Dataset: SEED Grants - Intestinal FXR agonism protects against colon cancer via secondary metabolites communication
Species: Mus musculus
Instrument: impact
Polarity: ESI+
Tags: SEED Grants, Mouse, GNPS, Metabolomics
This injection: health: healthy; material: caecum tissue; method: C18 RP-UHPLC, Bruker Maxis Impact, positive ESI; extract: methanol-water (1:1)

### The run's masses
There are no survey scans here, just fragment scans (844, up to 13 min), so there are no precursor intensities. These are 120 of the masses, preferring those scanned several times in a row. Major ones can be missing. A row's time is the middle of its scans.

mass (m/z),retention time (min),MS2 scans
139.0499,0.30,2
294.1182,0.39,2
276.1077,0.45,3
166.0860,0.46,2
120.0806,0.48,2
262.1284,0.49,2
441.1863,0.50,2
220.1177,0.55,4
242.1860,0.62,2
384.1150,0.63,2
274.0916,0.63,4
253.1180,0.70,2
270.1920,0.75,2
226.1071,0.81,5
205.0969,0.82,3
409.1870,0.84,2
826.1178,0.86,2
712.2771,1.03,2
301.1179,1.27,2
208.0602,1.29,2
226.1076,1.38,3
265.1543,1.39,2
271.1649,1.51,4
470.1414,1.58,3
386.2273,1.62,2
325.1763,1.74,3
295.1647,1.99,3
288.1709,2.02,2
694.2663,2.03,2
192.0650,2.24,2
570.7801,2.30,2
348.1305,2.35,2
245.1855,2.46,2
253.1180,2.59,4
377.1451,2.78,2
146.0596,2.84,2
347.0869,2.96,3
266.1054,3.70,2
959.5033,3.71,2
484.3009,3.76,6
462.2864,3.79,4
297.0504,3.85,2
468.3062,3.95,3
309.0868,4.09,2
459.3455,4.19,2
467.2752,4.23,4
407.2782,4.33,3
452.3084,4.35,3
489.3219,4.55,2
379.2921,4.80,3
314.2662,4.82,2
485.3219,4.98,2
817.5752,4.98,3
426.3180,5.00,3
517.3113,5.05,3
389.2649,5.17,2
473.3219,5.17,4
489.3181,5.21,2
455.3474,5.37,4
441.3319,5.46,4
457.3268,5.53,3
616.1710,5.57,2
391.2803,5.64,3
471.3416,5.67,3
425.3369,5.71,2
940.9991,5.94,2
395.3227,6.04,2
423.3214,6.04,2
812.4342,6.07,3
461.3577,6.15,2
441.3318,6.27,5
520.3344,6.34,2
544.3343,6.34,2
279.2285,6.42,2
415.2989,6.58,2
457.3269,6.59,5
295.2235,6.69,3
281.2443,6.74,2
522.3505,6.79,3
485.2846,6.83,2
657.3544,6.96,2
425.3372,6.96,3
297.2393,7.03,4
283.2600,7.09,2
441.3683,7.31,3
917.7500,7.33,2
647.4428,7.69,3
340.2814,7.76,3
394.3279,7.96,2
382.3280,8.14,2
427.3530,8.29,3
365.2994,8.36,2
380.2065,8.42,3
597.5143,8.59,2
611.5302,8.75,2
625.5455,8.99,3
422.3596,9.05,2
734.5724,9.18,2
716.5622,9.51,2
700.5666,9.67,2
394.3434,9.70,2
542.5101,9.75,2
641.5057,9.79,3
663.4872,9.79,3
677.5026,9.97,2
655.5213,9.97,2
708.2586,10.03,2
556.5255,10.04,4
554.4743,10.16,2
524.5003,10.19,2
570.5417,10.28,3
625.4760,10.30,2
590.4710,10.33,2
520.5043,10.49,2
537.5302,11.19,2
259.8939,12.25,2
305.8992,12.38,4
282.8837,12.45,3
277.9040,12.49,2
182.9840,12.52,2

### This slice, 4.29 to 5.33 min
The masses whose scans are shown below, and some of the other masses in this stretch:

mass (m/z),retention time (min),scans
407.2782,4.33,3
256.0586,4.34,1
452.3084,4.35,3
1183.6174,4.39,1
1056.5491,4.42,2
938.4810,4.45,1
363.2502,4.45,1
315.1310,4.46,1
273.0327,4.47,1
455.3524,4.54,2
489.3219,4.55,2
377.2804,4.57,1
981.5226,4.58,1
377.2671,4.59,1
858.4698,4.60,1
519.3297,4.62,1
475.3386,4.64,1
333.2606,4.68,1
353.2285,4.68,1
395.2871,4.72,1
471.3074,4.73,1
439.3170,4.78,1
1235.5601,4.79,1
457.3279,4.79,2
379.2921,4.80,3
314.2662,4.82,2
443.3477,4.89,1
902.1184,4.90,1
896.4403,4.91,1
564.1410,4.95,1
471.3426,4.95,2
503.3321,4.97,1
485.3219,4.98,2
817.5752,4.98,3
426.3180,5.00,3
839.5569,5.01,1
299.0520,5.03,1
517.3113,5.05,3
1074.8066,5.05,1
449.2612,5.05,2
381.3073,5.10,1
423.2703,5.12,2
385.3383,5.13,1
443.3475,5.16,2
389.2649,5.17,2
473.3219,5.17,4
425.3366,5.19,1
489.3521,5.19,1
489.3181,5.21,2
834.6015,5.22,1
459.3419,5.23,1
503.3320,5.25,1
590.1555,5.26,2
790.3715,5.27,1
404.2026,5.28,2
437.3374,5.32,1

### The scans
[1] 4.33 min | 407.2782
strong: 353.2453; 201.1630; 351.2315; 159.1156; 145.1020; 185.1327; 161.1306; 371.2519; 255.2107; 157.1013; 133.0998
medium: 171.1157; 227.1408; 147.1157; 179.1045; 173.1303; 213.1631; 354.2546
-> C24H39O5+; most likely C24H38O5 as [M+H]+. No structure assigned. Estimated probability 0.83.
Peak formulas, by exact mass: 133.0998 C10H13+; 145.1020 C11H13+; 147.1157 C11H15+; 157.1013 C12H13+; 159.1156 C12H15+; 161.1306 C12H17+; 171.1157 C13H15+; 173.1303 C13H17+; 179.1045 C11H15O2+; 185.1327 C14H17+; 201.1630 C15H21+; 213.1631 C16H21+; 255.2107 C19H27+; 353.2453 C24H33O2+; 371.2519 C24H35O3+

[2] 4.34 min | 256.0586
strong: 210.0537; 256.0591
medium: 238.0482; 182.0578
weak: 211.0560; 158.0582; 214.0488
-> C14H10NO4+; most likely C14H9NO4 as [M+H]+. No structure assigned. Estimated probability 0.90.
Peak formulas, by exact mass: 158.0582 C10H8NO+; 182.0578 C12H8NO+; 210.0537 C13H8NO2+; 214.0488 C12H8NO3+; 238.0482 C14H8NO3+; 256.0591 precursor

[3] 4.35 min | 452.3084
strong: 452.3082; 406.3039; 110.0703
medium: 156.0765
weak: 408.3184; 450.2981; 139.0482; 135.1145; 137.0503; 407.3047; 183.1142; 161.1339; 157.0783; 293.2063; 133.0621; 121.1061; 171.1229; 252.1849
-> Best ion formula, uncertain: C24H42N3O5+. Estimated probability 0.66.
Peak formulas, by exact mass: 110.0703 C5H8N3+; 135.1145 C10H15+; 139.0482 C6H7N2O2+; 156.0765 C6H10N3O2+; 183.1142 C14H15+; 406.3039 C23H40N3O3+; 408.3184 C23H42N3O3+; 452.3082 precursor
Possible structures for C24H41N3O5 [M+H]+ (probability): 10% O=C(O)CCCCCCCCCCCCCCCCC(=O)NC(Cc1cnc[nH]1)C(=O)O (in silico); 90% other

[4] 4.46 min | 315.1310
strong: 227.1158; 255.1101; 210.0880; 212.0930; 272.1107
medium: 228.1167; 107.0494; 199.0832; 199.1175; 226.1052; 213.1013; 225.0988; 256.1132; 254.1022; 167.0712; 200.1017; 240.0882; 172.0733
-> C17H19N2O4+; most likely C17H18N2O4 as [M+H]+. No structure assigned. Estimated probability 0.89.
Peak formulas, by exact mass: 107.0494 C7H7O+; 167.0712 C9H11O3+; 172.0733 C11H10NO+; 213.1013 C13H13N2O+; 226.1052 C11H16NO4+; 227.1158 C14H15N2O+; 255.1101 C15H15N2O2+

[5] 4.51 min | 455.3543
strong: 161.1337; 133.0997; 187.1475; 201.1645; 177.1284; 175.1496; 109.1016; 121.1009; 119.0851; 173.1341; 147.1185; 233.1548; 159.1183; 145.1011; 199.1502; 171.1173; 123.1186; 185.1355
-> The ion is C30H47O3+. A better scan would help confirm this. Estimated probability 0.94.
Peak formulas, by exact mass: 109.1016 C8H13+; 119.0851 C9H11+; 121.1009 C9H13+; 133.0997 C10H13+; 145.1011 C11H13+; 161.1337 C12H17+; 171.1173 C13H15+; 177.1284 C12H17O+; 187.1475 C14H19+; 201.1645 C15H21+; 233.1548 C15H21O2+

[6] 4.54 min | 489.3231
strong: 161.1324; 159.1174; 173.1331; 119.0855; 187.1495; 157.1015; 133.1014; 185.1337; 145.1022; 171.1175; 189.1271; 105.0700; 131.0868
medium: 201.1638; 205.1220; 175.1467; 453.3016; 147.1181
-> C29H45O6+; most likely C29H44O6 as [M+H]+. No structure assigned. Estimated probability 0.79.
Peak formulas, by exact mass: 105.0700 C8H9+; 119.0855 C9H11+; 131.0868 C10H11+; 133.1014 C10H13+; 145.1022 C11H13+; 157.1015 C12H13+; 159.1174 C12H15+; 161.1324 C12H17+; 171.1175 C13H15+; 173.1331 C13H17+; 175.1467 C13H19+; 185.1337 C14H17+; 189.1271 C13H17O+; 201.1638 C15H21+; 205.1220 C13H17O2+; 453.3016 C29H41O4+
Possible structures for C29H44O6 [M+H]+ (probability): 28% CC1(C)CCC2(C(=O)O)CCC3=C(CCC4C3(C)CCC3C4(C)CC(O)C(O)C3(C)C(=O)O)C2C1; 72% other

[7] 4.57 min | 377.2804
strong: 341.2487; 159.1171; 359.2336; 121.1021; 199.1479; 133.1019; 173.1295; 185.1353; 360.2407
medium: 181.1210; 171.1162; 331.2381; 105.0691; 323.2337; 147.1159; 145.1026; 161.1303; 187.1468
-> Precursor loses C2H6O to 331.2381. Low-mass fragments fit 121.1021 C9H13+.

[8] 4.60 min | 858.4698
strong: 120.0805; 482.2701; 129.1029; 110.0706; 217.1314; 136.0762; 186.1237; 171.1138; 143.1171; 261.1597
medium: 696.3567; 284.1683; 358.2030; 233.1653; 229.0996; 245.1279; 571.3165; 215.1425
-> Not annotated.

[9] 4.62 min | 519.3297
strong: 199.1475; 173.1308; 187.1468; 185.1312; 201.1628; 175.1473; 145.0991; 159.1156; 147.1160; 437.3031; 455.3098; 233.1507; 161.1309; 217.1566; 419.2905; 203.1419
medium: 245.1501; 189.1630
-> C30H47O7+; most likely C30H46O7 as [M+H]+. No structure assigned. Estimated probability 0.98.
Peak formulas, by exact mass: 145.0991 C11H13+; 147.1160 C11H15+; 159.1156 C12H15+; 161.1309 C12H17+; 173.1308 C13H17+; 175.1473 C13H19+; 185.1312 C14H17+; 187.1468 C14H19+; 189.1630 C14H21+; 199.1475 C15H19+; 201.1628 C15H21+; 203.1419 C14H19O+; 217.1566 C15H21O+; 233.1507 C15H21O2+; 245.1501 C16H21O2+; 419.2905 C29H39O2+; 437.3031 C29H41O3+; 455.3098 C29H43O4+

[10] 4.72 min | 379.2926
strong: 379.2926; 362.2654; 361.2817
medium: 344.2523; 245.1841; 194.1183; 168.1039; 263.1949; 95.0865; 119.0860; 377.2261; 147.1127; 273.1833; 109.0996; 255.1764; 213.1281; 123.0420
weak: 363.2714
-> Best ion formula, uncertain: C22H39N2O3+. Estimated probability 0.52.
Peak formulas, by exact mass: 95.0865 C7H11+; 109.0996 C8H13+; 119.0860 C9H11+; 123.0420 C7H7O2+; 147.1127 C6H15N2O2+; 194.1183 C11H16NO2+; 245.1841 C12H25N2O3+; 361.2817 C22H37N2O2+; 362.2654 C22H36NO3+; 379.2926 precursor

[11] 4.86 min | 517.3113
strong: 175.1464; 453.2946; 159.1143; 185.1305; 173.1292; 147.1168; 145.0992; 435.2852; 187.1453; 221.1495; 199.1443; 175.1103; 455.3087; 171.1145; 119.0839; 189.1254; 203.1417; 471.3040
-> C30H45O7+; most likely C30H44O7 as [M+H]+. No structure assigned. A better scan would help confirm this. Estimated probability 0.88.
Peak formulas, by exact mass: 119.0839 C9H11+; 145.0992 C11H13+; 147.1168 C11H15+; 159.1143 C12H15+; 171.1145 C13H15+; 175.1103 C12H15O+; 175.1464 C13H19+; 185.1305 C14H17+; 187.1453 C14H19+; 189.1254 C13H17O+; 203.1417 C14H19O+; 435.2852 C29H39O3+; 453.2946 C29H41O4+; 455.3087 C29H43O4+; 471.3040 C29H43O5+

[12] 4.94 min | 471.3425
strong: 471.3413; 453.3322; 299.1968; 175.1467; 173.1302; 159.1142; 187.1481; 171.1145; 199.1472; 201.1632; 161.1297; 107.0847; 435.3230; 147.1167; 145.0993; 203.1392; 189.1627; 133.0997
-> The ion is C30H47O4+. Estimated probability 1.00.
Peak formulas, by exact mass: 107.0847 C8H11+; 133.0997 C10H13+; 145.0993 C11H13+; 147.1167 C11H15+; 171.1145 C13H15+; 173.1302 C13H17+; 175.1467 C13H19+; 187.1481 C14H19+; 189.1627 C14H21+; 199.1472 C15H19+; 201.1632 C15H21+; 299.1968 C20H27O2+; 435.3230 C30H43O2+; 453.3322 C30H45O3+; 471.3413 precursor

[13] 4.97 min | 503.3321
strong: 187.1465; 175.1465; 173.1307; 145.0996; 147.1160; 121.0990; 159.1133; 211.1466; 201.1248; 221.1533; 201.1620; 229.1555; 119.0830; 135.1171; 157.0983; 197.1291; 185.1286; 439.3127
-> Tentatively ilexgeninA, CC1CCC2(C(=O)O)CCC3(C)C(=CCC4C5(C)CCC(O)C(C)(C(=O)O)C5CCC43C)C2C1(C)O or a related isomer (C30H46O6, [M+H]+). Estimated probability 0.53.
Peak formulas, by exact mass: 121.0990 C9H13+; 135.1171 C10H15+; 145.0996 C11H13+; 147.1160 C11H15+; 173.1307 C13H17+; 175.1465 C13H19+; 187.1465 C14H19+; 201.1248 C14H17O+; 201.1620 C15H21+; 211.1466 C16H19+; 221.1533 C14H21O2+; 229.1555 C16H21O+

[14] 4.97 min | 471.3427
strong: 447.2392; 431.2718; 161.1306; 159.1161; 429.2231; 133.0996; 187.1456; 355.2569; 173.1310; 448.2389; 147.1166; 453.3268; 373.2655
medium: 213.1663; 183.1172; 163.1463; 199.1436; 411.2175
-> The ion is C30H47O4+. A better scan would help confirm this. Much of the strong signal is not assigned to this ion.

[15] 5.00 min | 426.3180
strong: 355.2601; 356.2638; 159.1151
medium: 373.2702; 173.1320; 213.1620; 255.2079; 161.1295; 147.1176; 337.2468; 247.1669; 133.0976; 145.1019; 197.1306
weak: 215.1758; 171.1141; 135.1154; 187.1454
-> C24H44NO5+; most likely C24H40O5 as [M+NH4]+. No structure assigned. Estimated probability 0.77.
Peak formulas, by exact mass: 135.1154 C10H15+; 145.1019 C11H13+; 147.1176 C11H15+; 159.1151 C12H15+; 171.1141 C13H15+; 173.1320 C13H17+; 187.1454 C14H19+; 197.1306 C15H17+; 213.1620 C16H21+; 355.2601 C24H35O2+; 373.2702 C24H37O3+
Possible structures for C24H40O5 [M+NH4]+ (probability): 28% Muricholic acid, CC(CCC(=O)O)C1CCC2C3C(O)C(O)C4CC(O)CCC4(C)C3CCC12C; 7% cholic acid, CC(CCC(=O)O)C1CCC2C3C(O)CC4CC(O)CCC4(C)C3CC(O)C12C; 7% 1beta,3alpha,7alpha-Trihydroxy-5beta-cholan-24-oic Acid, CC(CCC(=O)O)C1CCC2C3C(O)CC4CC(O)CC(O)C4(C)C3CCC12C; 4% avicholic acid, CC(CCC(=O)O)C1C(O)CC2C3C(O)CC4CC(O)CCC4(C)C3CCC21C; 54% other

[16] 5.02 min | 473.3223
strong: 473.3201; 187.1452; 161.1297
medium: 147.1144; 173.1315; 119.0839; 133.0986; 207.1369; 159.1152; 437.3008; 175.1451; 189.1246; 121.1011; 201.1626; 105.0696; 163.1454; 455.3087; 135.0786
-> C29H45O5+; most likely C29H44O5 as [M+H]+. No structure assigned. Estimated probability 0.81.
Peak formulas, by exact mass: 105.0696 C8H9+; 119.0839 C9H11+; 121.1011 C9H13+; 135.0786 C9H11O+; 147.1144 C11H15+; 159.1152 C12H15+; 173.1315 C13H17+; 187.1452 C14H19+; 189.1246 C13H17O+; 201.1626 C15H21+; 207.1369 C13H19O2+; 437.3008 C29H41O3+; 455.3087 C29H43O4+; 473.3201 precursor

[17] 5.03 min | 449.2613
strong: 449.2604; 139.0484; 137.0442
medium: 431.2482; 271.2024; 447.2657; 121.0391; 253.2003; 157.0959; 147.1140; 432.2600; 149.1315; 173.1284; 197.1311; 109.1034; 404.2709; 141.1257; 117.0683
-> Candidate ion formulas, none certain: C24H37N2O6+ 0.73. The first would be C24H36N2O6 as [M+H]+. Under C24H37N2O6+: peaks explained: 431.2482 C24H35N2O5+, 197.1311 C15H17+, 173.1284 C8H17N2O2+, 157.0959 C7H13N2O2+, 149.1315 C11H17+, 147.1140 C6H15N2O2+, 141.1257 C9H17O+, 139.0484 C6H7N2O2+, 137.0442 C4H9O5+, 121.0391 C6H5N2O+, 117.0683 C9H9+. Precursor loses H2O to 431.2482.

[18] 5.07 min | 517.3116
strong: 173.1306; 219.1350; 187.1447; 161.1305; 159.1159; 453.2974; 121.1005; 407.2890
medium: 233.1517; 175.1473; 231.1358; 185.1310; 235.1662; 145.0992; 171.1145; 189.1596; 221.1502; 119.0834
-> C30H45O7+; most likely C30H44O7 as [M+H]+. No structure assigned. Estimated probability 0.96.
Peak formulas, by exact mass: 119.0834 C9H11+; 121.1005 C9H13+; 145.0992 C11H13+; 159.1159 C12H15+; 161.1305 C12H17+; 171.1145 C13H15+; 173.1306 C13H17+; 175.1473 C13H19+; 185.1310 C14H17+; 219.1350 C14H19O2+; 221.1502 C14H21O2+; 231.1358 C15H19O2+; 233.1517 C15H21O2+; 235.1662 C15H23O2+; 407.2890 C28H39O2+; 453.2974 C29H41O4+

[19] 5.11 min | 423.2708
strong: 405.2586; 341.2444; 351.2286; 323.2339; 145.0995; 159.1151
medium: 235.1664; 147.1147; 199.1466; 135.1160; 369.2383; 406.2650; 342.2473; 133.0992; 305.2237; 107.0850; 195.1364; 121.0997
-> C24H39O6+; most likely C24H38O6 as [M+H]+. No structure assigned. Estimated probability 0.91.
Peak formulas, by exact mass: 107.0850 C8H11+; 121.0997 C9H13+; 133.0992 C10H13+; 135.1160 C10H15+; 145.0995 C11H13+; 147.1147 C11H15+; 159.1151 C12H15+; 195.1364 C12H19O2+; 199.1466 C15H19+; 235.1664 C15H23O2+; 305.2237 C23H29+; 323.2339 C23H31O+; 341.2444 C23H33O2+; 351.2286 C24H31O2+; 369.2383 C24H33O3+; 405.2586 C24H37O5+

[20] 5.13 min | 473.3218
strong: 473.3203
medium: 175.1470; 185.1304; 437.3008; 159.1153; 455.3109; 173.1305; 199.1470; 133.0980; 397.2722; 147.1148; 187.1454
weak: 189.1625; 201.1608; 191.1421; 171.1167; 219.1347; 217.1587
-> The ion is C29H45O5+. Estimated probability 0.93.
Peak formulas, by exact mass: 147.1148 C11H15+; 159.1153 C12H15+; 171.1167 C13H15+; 173.1305 C13H17+; 175.1470 C13H19+; 185.1304 C14H17+; 187.1454 C14H19+; 189.1625 C14H21+; 191.1421 C13H19O+; 199.1470 C15H19+; 201.1608 C15H21+; 217.1587 C15H21O+; 219.1347 C14H19O2+; 397.2722 C26H37O3+; 437.3008 C29H41O3+; 455.3109 C29H43O4+; 473.3203 precursor

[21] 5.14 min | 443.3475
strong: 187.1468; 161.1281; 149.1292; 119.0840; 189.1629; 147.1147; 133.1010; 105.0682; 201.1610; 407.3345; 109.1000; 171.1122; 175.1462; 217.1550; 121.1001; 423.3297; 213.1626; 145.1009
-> The ion is C29H47O3+. A better scan would help confirm this. Estimated probability 0.98.
Peak formulas, by exact mass: 105.0682 C8H9+; 109.1000 C8H13+; 119.0840 C9H11+; 121.1001 C9H13+; 133.1010 C10H13+; 145.1009 C11H13+; 147.1147 C11H15+; 175.1462 C13H19+; 187.1468 C14H19+; 189.1629 C14H21+; 201.1610 C15H21+; 213.1626 C16H21+

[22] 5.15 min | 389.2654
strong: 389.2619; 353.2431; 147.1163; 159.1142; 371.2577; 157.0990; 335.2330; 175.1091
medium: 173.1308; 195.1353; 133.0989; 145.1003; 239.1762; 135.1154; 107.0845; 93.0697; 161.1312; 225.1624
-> The ion is C24H37O4+. Estimated probability 1.00.
Peak formulas, by exact mass: 93.0697 C7H9+; 107.0845 C8H11+; 133.0989 C10H13+; 135.1154 C10H15+; 145.1003 C11H13+; 147.1163 C11H15+; 157.0990 C12H13+; 159.1142 C12H15+; 161.1312 C12H17+; 173.1308 C13H17+; 175.1091 C12H15O+; 195.1353 C12H19O2+; 225.1624 C17H21+; 239.1762 C18H23+; 335.2330 C24H31O+; 353.2431 C24H33O2+; 371.2577 C24H35O3+

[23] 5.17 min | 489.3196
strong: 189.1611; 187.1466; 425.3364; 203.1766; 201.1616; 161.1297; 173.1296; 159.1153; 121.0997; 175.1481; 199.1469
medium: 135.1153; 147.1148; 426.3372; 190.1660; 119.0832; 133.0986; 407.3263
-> Best ion formula, uncertain: C29H45O6+. Estimated probability 0.52.
Peak formulas, by exact mass: 119.0832 C9H11+; 121.0997 C9H13+; 135.1153 C10H15+; 147.1148 C11H15+; 159.1153 C12H15+; 173.1296 C13H17+; 175.1481 C13H19+; 187.1466 C14H19+; 189.1611 C14H21+; 199.1469 C15H19+; 201.1616 C15H21+; 203.1766 C15H23+

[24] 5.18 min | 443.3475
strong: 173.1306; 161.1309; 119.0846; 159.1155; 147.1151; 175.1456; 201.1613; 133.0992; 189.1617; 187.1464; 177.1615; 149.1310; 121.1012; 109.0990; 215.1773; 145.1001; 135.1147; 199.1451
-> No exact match. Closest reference: Soyaspongenol C, CC1(C)C=CC2(C)CCC3(C)C(=CCC4C5(C)CCC(O)C(C)(CO)C5CCC43C)C2C1 ([M+H]+ 441.3727), shifted by +1.9793 (+O -CH2). Formula C29H46O3, [M+H]+. Treat the relationship as a lead only.
Peak formulas, by exact mass: 109.0990 C8H13+; 119.0846 C9H11+; 121.1012 C9H13+; 133.0992 C10H13+; 135.1147 C10H15+; 145.1001 C11H13+; 147.1151 C11H15+; 149.1310 C11H17+; 159.1155 C12H15+; 161.1309 C12H17+; 173.1306 C13H17+; 175.1456 C13H19+; 177.1615 C13H21+; 187.1464 C14H19+; 189.1617 C14H21+; 199.1451 C15H19+; 201.1613 C15H21+; 215.1773 C16H23+

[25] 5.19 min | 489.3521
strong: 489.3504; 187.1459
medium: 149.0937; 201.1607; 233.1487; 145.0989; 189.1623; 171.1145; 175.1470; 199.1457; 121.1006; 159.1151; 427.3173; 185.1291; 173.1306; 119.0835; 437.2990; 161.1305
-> Best ion formula, uncertain: C30H49O5+. Estimated probability 0.84.
Peak formulas, by exact mass: 119.0835 C9H11+; 121.1006 C9H13+; 145.0989 C11H13+; 149.0937 C10H13O+; 159.1151 C12H15+; 161.1305 C12H17+; 171.1145 C13H15+; 173.1306 C13H17+; 175.1470 C13H19+; 187.1459 C14H19+; 189.1623 C14H21+; 199.1457 C15H19+; 201.1607 C15H21+; 427.3173 C28H43O3+; 437.2990 C29H41O3+; 489.3504 precursor

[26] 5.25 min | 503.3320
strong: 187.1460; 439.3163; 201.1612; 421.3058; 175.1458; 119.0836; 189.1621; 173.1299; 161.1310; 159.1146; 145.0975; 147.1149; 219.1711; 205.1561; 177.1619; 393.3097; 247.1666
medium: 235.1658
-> C30H47O6+; most likely C30H46O6 as [M+H]+. No structure assigned. Estimated probability 0.76.
Peak formulas, by exact mass: 119.0836 C9H11+; 147.1149 C11H15+; 159.1146 C12H15+; 161.1310 C12H17+; 173.1299 C13H17+; 175.1458 C13H19+; 177.1619 C13H21+; 187.1460 C14H19+; 189.1621 C14H21+; 201.1612 C15H21+; 205.1561 C14H21O+; 219.1711 C15H23O+; 235.1658 C15H23O2+; 247.1666 C16H23O2+; 393.3097 C28H41O+; 421.3058 C29H41O2+; 439.3163 C29H43O3+

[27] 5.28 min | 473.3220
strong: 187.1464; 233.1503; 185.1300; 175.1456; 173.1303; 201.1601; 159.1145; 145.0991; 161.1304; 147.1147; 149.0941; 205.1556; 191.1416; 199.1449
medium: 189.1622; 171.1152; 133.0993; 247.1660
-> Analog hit: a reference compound | C=C(C)C1CCC2(C(=O)O)CCC3(C)C(CCC4C5(C)CCC(=O)C(C)(C)C5C(O)CC43C)C12 | [M+H]+ | delta +1.9793 | +O -CH2. That gives C29H44O5 ([M+H]+). The scaffold is a hypothesis.
Peak formulas, by exact mass: 133.0993 C10H13+; 145.0991 C11H13+; 147.1147 C11H15+; 149.0941 C10H13O+; 159.1145 C12H15+; 161.1304 C12H17+; 171.1152 C13H15+; 173.1303 C13H17+; 175.1456 C13H19+; 185.1300 C14H17+; 187.1464 C14H19+; 189.1622 C14H21+; 191.1416 C13H19O+; 199.1449 C15H19+; 205.1556 C14H21O+; 233.1503 C15H21O2+

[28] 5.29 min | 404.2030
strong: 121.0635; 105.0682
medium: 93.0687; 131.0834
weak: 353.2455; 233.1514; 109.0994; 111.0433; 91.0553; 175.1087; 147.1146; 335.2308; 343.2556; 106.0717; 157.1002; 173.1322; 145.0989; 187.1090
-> C22H30NO6+; most likely C22H26O6 as [M+NH4]+. No structure assigned. Estimated probability 0.93.
Peak formulas, by exact mass: 91.0553 C7H7+; 93.0687 C7H9+; 105.0682 C8H9+; 109.0994 C8H13+; 111.0433 C6H7O2+; 121.0635 C8H9O+; 131.0834 C10H11+; 145.0989 C11H13+; 147.1146 C11H15+; 157.1002 C12H13+; 173.1322 C13H17+; 187.1090 C13H15O+; 233.1514 C15H21O2+
Possible structures for C22H26O6 [M+NH4]+ (probability): 46% Cc1ccc(C2OC3COC(c4ccc(C)cc4)OC3C(C(O)CO)O2)cc1; 8% Cc1ccc(C2OCC(C(O)C(O)C3COC(c4ccc(C)cc4)O3)O2)cc1; 5% Cc1ccccc1C1OC2COC(c3ccccc3C)OC2C(C(O)CO)O1; 5% Cc1ccc(C2OCC(C3OC(c4ccc(C)cc4)OC3C(O)CO)O2)cc1; 36% other

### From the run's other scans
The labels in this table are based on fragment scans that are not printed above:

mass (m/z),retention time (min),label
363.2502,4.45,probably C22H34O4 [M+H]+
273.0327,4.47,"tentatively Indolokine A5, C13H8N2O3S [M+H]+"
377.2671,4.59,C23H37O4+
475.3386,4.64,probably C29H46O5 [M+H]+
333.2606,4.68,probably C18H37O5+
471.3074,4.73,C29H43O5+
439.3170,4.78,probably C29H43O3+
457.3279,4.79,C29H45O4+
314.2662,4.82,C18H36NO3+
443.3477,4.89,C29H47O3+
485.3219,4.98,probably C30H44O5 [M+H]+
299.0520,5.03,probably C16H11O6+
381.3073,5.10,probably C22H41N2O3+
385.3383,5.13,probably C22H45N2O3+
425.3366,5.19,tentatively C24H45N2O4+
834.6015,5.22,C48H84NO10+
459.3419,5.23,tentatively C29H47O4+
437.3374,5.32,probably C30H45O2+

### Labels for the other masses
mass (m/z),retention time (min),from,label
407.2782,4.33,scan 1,probably C24H38O5 [M+H]+
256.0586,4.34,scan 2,probably C14H9NO4 [M+H]+
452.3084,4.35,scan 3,tentatively C24H42N3O5+
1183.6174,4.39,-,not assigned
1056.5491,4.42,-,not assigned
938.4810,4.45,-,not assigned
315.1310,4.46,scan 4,probably C17H18N2O4 [M+H]+
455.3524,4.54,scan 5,probably C30H47O3+
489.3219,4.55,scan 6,probably C29H44O6 [M+H]+
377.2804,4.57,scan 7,not assigned
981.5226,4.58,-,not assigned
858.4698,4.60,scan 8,not assigned
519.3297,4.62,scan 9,probably C30H46O7 [M+H]+
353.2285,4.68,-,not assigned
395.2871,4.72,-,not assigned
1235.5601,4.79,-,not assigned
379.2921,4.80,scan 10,tentatively C22H39N2O3+
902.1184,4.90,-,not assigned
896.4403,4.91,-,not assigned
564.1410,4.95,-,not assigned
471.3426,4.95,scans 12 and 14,C30H47O4+
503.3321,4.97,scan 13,"tentatively ilexgeninA or an isomer, C30H46O6 [M+H]+"
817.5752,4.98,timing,probably [2M+H]+ of the molecule that gives 426.3180 (C24H40O5)
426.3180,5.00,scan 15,probably C24H40O5 [M+NH4]+
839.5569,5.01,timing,probably [2M+Na]+ of the molecule that gives 426.3180 (C24H40O5)
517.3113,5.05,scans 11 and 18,probably C30H44O7 [M+H]+
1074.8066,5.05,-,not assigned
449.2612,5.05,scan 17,not assigned
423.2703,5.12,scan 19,probably C24H38O6 [M+H]+
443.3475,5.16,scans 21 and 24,probably C29H46O3 [M+H]+
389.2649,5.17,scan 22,C24H37O4+
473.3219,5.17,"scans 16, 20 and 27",probably C29H44O5 [M+H]+
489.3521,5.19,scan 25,tentatively C30H49O5+
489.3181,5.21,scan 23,tentatively C29H45O6+
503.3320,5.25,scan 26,probably C30H46O6 [M+H]+
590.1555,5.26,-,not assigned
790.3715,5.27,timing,probably [2M+NH4]+ of the molecule that gives 404.2026 (C22H26O6)
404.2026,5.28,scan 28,probably C22H26O6 [M+NH4]+

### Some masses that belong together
- At 5.00 min, 3 masses probably come from one molecule, C24H40O5: 426.3180 [M+NH4]+, 817.5752 [2M+H]+ and 839.5569 [2M+Na]+.
- At 5.28 min, 2 masses probably come from one molecule, C22H26O6: 404.2026 [M+NH4]+ and 790.3715 [2M+NH4]+.